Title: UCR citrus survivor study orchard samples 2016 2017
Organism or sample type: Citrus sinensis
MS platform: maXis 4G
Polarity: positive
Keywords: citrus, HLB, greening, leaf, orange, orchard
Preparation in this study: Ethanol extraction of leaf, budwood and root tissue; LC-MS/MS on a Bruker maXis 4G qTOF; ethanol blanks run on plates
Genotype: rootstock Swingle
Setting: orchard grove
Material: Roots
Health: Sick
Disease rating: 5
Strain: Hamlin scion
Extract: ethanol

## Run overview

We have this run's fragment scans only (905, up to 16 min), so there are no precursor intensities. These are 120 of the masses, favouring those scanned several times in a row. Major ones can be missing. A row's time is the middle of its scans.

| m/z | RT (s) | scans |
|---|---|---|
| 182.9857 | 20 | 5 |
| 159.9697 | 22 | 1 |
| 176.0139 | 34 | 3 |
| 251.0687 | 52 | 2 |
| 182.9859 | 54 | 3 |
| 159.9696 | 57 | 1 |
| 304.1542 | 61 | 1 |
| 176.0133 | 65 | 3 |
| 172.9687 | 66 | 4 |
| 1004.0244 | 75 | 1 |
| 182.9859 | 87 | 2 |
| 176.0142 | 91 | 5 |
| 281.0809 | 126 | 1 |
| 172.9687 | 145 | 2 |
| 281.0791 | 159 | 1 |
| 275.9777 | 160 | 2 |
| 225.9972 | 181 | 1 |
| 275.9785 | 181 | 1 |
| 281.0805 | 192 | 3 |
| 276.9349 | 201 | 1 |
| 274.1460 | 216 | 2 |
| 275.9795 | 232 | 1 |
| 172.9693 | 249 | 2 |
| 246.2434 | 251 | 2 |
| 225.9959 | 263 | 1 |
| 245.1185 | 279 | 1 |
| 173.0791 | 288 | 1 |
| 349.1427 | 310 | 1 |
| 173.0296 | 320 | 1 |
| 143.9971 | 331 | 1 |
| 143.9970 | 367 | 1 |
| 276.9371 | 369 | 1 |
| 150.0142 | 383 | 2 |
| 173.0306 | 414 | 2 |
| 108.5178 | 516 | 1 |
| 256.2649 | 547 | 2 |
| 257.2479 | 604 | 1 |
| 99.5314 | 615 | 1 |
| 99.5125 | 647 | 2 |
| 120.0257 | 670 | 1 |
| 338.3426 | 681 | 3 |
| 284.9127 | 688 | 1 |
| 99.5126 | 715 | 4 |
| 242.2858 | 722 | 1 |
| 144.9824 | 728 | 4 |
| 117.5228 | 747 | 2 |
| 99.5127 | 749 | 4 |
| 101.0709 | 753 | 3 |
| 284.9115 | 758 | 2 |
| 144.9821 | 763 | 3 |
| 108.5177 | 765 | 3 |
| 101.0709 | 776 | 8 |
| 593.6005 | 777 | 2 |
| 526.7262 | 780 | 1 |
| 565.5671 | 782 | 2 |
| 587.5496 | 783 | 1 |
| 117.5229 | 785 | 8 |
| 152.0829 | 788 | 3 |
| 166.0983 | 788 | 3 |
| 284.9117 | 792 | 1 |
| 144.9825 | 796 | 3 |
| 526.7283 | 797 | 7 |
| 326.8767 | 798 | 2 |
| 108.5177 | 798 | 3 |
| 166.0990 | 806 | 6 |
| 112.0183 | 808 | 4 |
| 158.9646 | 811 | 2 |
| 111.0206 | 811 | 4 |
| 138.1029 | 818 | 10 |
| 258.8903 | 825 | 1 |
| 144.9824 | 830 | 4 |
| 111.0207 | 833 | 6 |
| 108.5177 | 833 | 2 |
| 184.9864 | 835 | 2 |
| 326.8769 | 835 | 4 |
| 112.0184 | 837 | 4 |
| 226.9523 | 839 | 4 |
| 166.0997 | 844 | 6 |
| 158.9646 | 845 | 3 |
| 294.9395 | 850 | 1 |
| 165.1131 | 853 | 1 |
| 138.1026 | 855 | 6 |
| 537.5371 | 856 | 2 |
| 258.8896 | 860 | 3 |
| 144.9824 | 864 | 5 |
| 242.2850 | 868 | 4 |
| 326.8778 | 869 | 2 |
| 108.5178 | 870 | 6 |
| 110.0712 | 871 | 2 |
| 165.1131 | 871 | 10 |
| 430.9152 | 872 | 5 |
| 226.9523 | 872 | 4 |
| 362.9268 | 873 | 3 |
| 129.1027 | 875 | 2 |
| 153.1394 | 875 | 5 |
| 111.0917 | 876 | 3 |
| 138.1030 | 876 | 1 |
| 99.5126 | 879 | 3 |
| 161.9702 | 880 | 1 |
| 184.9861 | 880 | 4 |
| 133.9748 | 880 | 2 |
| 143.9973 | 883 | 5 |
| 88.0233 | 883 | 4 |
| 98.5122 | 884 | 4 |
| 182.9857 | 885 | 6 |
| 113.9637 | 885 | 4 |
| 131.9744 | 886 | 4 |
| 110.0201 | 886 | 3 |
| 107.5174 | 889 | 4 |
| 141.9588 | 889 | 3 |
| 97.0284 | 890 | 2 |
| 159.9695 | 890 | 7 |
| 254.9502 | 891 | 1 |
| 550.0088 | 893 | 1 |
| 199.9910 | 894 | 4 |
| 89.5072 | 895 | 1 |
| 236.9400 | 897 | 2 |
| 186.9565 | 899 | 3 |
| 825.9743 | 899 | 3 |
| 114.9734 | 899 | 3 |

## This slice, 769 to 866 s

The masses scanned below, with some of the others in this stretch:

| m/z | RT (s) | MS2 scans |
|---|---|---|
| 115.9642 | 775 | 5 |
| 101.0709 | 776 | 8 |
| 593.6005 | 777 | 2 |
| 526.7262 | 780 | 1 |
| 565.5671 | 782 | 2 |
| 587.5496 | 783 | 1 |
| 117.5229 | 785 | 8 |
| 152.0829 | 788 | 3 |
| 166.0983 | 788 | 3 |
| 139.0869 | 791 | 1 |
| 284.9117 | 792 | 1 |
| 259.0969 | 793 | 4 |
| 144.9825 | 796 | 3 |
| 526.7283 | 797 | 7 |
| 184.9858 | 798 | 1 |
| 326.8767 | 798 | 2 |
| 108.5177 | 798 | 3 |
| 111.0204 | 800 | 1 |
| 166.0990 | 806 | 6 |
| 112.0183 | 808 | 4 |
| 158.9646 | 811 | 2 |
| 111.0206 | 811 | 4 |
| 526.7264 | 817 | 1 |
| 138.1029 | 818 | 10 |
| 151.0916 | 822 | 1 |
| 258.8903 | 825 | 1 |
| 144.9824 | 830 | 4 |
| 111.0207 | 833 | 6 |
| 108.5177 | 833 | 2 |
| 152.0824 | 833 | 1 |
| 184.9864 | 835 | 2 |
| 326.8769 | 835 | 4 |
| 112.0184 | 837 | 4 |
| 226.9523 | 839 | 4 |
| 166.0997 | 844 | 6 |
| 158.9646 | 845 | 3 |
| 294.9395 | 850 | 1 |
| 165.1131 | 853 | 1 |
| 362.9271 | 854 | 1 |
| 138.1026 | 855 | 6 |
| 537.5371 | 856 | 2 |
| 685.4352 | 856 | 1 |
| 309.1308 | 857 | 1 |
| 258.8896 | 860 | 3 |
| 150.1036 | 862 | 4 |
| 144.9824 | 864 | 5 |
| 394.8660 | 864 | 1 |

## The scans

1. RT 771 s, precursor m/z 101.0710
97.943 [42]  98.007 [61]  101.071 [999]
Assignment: Tentative composition C4H9N2O+.

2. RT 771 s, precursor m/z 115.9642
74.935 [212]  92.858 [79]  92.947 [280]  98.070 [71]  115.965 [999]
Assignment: Reads as inorganic or metal-containing ion. A better scan would help confirm this. Estimated probability 0.78.

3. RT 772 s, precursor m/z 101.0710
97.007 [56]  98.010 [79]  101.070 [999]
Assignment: Tentative composition C4H9N2O+.

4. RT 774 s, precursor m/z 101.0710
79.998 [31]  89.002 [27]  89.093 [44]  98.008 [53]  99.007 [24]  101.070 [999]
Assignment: Tentative composition C4H9N2O+.

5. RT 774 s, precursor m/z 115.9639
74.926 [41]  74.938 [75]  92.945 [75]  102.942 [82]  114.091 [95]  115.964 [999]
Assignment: Reads as inorganic or metal-containing ion. A better scan would help confirm this. Estimated probability 0.76.

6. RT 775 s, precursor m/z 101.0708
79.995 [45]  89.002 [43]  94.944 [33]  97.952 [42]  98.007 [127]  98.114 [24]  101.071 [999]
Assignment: Tentative composition C4H9N2O+. A better scan would help confirm this.

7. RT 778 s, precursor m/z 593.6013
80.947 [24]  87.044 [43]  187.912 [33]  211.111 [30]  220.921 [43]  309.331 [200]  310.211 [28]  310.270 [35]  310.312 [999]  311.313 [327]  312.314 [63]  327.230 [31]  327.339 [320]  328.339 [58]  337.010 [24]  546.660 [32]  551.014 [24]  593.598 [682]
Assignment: Tentative composition C38H77N2O2+. The call may need more than this one scan. Estimated probability 0.63.
Structure candidates for C38H76N2O2 [M+H]+, most likely first: CCCCCCCCCCCCCCCCCC(=O)NCCNC(=O)CCCCCCCCCCCCCCCCC (36%); other (64%)
Fragment ions: 87.044: C4H7O2+; 310.312: C20H40NO+; 327.339: C20H43N2O+; 593.598: precursor

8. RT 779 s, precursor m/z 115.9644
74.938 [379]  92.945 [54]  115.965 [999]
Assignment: Reads as inorganic or metal-containing ion. A better scan would help confirm this. Estimated probability 0.77.

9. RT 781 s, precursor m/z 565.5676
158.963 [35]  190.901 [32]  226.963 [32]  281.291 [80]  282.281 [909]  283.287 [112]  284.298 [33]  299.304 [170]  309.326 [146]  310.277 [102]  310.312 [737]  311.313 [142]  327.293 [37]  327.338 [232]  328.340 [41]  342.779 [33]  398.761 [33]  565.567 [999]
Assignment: Likely N-[2-(hexadecanoylamino)ethyl]octadecanamide, CCCCCCCCCCCCCCCCCC(=O)NCCNC(=O)CCCCCCCCCCCCCCC or a close isomer (C36H72N2O2, [M+H]+). Estimated probability 0.71.
Fragment ions: 282.281: C18H36NO+; 299.304: C18H39N2O+; 309.326: C20H41N2+; 310.312: C20H40NO+; 327.338: C20H43N2O+; 565.567: precursor

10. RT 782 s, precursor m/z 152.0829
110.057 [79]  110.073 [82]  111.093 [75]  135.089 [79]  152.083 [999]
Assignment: Tentative composition C7H10N3O+. A better scan would help confirm this.

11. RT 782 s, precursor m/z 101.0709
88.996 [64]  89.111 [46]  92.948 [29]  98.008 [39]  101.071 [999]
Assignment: Composition C4H9N2O+; not identified further. A better scan would help confirm this.

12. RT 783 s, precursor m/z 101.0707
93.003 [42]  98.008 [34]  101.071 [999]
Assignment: Tentative composition C4H9N2O+. A better scan would help confirm this.

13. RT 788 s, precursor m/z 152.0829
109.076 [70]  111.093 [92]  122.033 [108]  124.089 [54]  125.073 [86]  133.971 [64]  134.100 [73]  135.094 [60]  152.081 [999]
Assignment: Tentative composition C7H10N3O+. A better scan would help confirm this.

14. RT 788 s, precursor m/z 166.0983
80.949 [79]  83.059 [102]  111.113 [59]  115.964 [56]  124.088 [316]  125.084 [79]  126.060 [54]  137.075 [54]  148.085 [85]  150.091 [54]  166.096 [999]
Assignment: C8H12N3O+; most likely C8H11N3O as [M+H]+. No structure assigned. A better scan would help confirm this. Estimated probability 0.85.
Fragment ions: 83.059: C4H7N2+ (loss of C4H5NO); 124.088: C6H10N3+ (loss of C2H2O); 166.096: precursor

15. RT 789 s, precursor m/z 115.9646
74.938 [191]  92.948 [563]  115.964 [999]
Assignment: Reads as nickel adduct ion (NiC2H4NO+). Estimated probability 0.61.

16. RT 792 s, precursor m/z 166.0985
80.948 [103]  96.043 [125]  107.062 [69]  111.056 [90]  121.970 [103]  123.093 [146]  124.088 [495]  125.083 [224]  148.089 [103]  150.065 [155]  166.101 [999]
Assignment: Precursor loses C2H2O to 124.088, HNCO to 123.093. Candidate ion formulas, none certain: C8H12N3O+, score 0.55. If right, neutral C8H11N3O, [M+H]+. If C8H12N3O+: fragments: 150.065 C7H8N3O+, 123.093 C7H11N2+, 111.056 C5H7N2O+, 107.062 C6H7N2+. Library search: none.

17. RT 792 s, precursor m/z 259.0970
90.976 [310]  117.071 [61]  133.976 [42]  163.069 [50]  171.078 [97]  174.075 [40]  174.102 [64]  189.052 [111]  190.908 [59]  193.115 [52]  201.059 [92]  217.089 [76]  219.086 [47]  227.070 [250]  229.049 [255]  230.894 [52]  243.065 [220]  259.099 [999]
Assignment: Precursor loses CH4O to 227.070. No confident formula. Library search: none.

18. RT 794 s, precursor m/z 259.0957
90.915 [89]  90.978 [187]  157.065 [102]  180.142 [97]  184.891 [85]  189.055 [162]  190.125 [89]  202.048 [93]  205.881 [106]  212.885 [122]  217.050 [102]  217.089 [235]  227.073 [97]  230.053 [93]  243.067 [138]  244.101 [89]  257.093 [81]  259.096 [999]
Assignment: Tentative composition C15H15O4+.

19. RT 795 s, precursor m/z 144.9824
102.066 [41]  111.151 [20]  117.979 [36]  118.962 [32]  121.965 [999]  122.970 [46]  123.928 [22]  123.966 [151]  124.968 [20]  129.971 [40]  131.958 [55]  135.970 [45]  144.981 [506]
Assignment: Reads as inorganic or metal-containing ion. Estimated probability 0.80.

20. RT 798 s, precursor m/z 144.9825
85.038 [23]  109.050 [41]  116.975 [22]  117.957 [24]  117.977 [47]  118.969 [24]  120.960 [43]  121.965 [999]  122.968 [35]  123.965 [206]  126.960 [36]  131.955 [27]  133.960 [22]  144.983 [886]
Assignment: Reads as inorganic or metal-containing ion. Estimated probability 0.80.

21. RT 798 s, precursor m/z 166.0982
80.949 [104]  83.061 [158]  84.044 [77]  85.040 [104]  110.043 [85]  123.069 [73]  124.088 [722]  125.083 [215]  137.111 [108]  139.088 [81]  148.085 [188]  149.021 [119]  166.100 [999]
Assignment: Precursor loses HCN to 139.088, C2H2O to 124.088. Candidate ion formulas, none certain: C8H12N3O+, score 0.73. If right, neutral C8H11N3O, [M+H]+. If C8H12N3O+: assigned ions: 85.040 C3H5N2O+, 84.044 C4H6NO+, 83.061 C4H7N2+. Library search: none.

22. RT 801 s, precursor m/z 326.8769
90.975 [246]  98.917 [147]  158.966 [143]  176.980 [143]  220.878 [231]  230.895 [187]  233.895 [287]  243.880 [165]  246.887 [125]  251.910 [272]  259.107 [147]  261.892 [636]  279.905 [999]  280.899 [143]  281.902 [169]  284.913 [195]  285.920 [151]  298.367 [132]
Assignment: Reads as inorganic or metal-containing ion. A better scan would help confirm this. Estimated probability 0.59.

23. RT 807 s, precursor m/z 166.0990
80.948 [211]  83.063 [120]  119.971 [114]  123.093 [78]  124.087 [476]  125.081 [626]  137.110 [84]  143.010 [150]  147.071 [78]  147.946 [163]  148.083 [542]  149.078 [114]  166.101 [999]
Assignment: Tentative composition C8H12N3O+. A better scan would help confirm this.

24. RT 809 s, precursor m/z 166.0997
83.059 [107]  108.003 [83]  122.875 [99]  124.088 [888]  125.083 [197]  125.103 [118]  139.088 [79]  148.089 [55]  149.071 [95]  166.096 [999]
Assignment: C8H12N3O+; most likely C8H11N3O as [M+H]+. No structure assigned.

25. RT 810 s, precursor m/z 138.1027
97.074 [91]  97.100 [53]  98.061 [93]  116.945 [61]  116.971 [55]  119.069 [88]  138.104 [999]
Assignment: Tentative composition C7H12N3+. A better scan would help confirm this.

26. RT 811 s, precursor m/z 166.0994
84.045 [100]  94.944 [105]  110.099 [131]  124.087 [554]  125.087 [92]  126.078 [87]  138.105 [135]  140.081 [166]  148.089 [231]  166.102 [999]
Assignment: Precursor loses H2O to 148.089, CO to 138.105. No confident formula. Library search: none.

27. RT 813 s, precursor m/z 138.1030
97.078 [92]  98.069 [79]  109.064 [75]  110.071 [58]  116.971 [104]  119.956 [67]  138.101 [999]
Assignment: Tentative composition C7H12N3+. A better scan would help confirm this.

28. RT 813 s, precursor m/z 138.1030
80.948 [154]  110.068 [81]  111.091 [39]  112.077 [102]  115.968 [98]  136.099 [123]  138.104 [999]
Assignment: Precursor loses HCN to 111.091. No confident formula. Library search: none.

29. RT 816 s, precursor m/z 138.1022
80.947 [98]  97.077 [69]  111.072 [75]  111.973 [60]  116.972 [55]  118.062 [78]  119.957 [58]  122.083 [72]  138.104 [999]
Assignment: Composition C7H12N3+; not identified further. A better scan would help confirm this.

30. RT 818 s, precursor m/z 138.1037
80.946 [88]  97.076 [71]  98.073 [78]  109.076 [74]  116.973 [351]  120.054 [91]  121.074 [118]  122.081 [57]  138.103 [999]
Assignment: Tentative composition C7H12N3+. A better scan would help confirm this.

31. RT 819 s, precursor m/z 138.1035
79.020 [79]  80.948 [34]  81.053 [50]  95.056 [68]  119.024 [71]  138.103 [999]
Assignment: Composition C7H12N3+; not identified further. A better scan would help confirm this.

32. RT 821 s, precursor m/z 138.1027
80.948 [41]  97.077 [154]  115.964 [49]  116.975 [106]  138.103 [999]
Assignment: Composition C7H12N3+; not identified further. A better scan would help confirm this.

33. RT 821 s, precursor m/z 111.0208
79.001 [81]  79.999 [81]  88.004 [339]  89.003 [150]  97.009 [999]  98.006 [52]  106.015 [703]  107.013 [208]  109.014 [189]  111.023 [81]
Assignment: Tentative composition C2H8O3P+. A better scan would help confirm this. Much of the strong signal is not assigned to this ion.

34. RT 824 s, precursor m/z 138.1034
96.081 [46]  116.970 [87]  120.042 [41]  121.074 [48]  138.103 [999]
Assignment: Tentative composition C7H12N3+. A better scan would help confirm this.

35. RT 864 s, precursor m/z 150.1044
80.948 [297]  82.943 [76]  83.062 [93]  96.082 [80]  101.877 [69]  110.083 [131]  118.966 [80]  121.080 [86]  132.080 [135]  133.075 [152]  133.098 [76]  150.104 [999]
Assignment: No confident formula. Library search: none.

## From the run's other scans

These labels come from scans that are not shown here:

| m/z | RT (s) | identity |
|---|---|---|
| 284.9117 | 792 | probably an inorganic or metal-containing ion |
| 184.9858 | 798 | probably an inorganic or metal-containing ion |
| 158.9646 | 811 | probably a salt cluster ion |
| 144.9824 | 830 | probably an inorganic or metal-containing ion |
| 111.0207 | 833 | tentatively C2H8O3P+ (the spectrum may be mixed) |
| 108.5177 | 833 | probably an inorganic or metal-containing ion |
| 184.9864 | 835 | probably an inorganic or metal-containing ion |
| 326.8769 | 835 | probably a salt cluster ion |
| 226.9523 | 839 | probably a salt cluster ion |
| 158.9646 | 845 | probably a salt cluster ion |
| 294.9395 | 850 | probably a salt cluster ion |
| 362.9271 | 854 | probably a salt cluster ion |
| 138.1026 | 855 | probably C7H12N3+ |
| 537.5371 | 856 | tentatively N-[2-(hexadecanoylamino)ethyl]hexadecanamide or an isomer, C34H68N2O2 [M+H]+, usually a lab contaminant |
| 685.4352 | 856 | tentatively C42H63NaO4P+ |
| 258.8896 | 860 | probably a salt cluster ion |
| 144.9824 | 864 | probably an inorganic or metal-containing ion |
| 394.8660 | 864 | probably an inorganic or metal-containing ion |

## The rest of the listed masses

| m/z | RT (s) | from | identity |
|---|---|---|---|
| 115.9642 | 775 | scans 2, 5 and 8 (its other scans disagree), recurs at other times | probably an inorganic or metal-containing ion (perhaps background, or a peak's tail) |
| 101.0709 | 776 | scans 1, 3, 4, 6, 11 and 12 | tentatively C4H9N2O+ |
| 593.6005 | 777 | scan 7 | tentatively C38H77N2O2+ |
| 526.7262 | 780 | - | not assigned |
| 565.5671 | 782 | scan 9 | likely N-[2-(hexadecanoylamino)ethyl]octadecanamide or an isomer, C36H72N2O2 [M+H]+, usually a lab contaminant |
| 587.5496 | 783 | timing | probably [M+Na]+ of the molecule that gives 565.5671 (likely N-[2-(hexadecanoylamino)ethyl]octadecanamide or an isomer), usually a lab contaminant |
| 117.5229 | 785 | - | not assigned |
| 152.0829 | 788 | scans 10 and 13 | tentatively C7H10N3O+ |
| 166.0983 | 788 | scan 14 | probably C8H11N3O [M+H]+ |
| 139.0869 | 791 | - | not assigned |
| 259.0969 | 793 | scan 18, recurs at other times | tentatively C15H15O4+ (perhaps background, or a peak's tail) |
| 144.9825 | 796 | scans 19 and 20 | probably an inorganic or metal-containing ion |
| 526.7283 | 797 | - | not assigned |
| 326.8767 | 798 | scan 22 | probably an inorganic or metal-containing ion |
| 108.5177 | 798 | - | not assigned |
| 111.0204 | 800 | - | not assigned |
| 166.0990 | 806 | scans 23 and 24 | probably C8H11N3O [M+H]+ |
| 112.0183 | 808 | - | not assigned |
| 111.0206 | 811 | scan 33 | tentatively C2H8O3P+ (the spectrum may be mixed) |
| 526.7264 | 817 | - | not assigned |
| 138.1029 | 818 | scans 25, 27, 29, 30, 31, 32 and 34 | tentatively C7H12N3+ |
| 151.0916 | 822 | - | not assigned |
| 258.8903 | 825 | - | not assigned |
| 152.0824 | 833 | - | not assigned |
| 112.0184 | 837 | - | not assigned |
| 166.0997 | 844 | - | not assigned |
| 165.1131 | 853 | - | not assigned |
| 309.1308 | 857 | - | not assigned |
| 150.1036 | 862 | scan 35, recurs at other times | not assigned (perhaps background, or a peak's tail) |

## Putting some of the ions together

- At 782 s, 2 masses probably come from one molecule, likely N-[2-(hexadecanoylamino)ethyl]octadecanamide or an isomer (C36H72N2O2), usually a lab contaminant: 565.5671 [M+H]+ and 587.5496 [M+Na]+.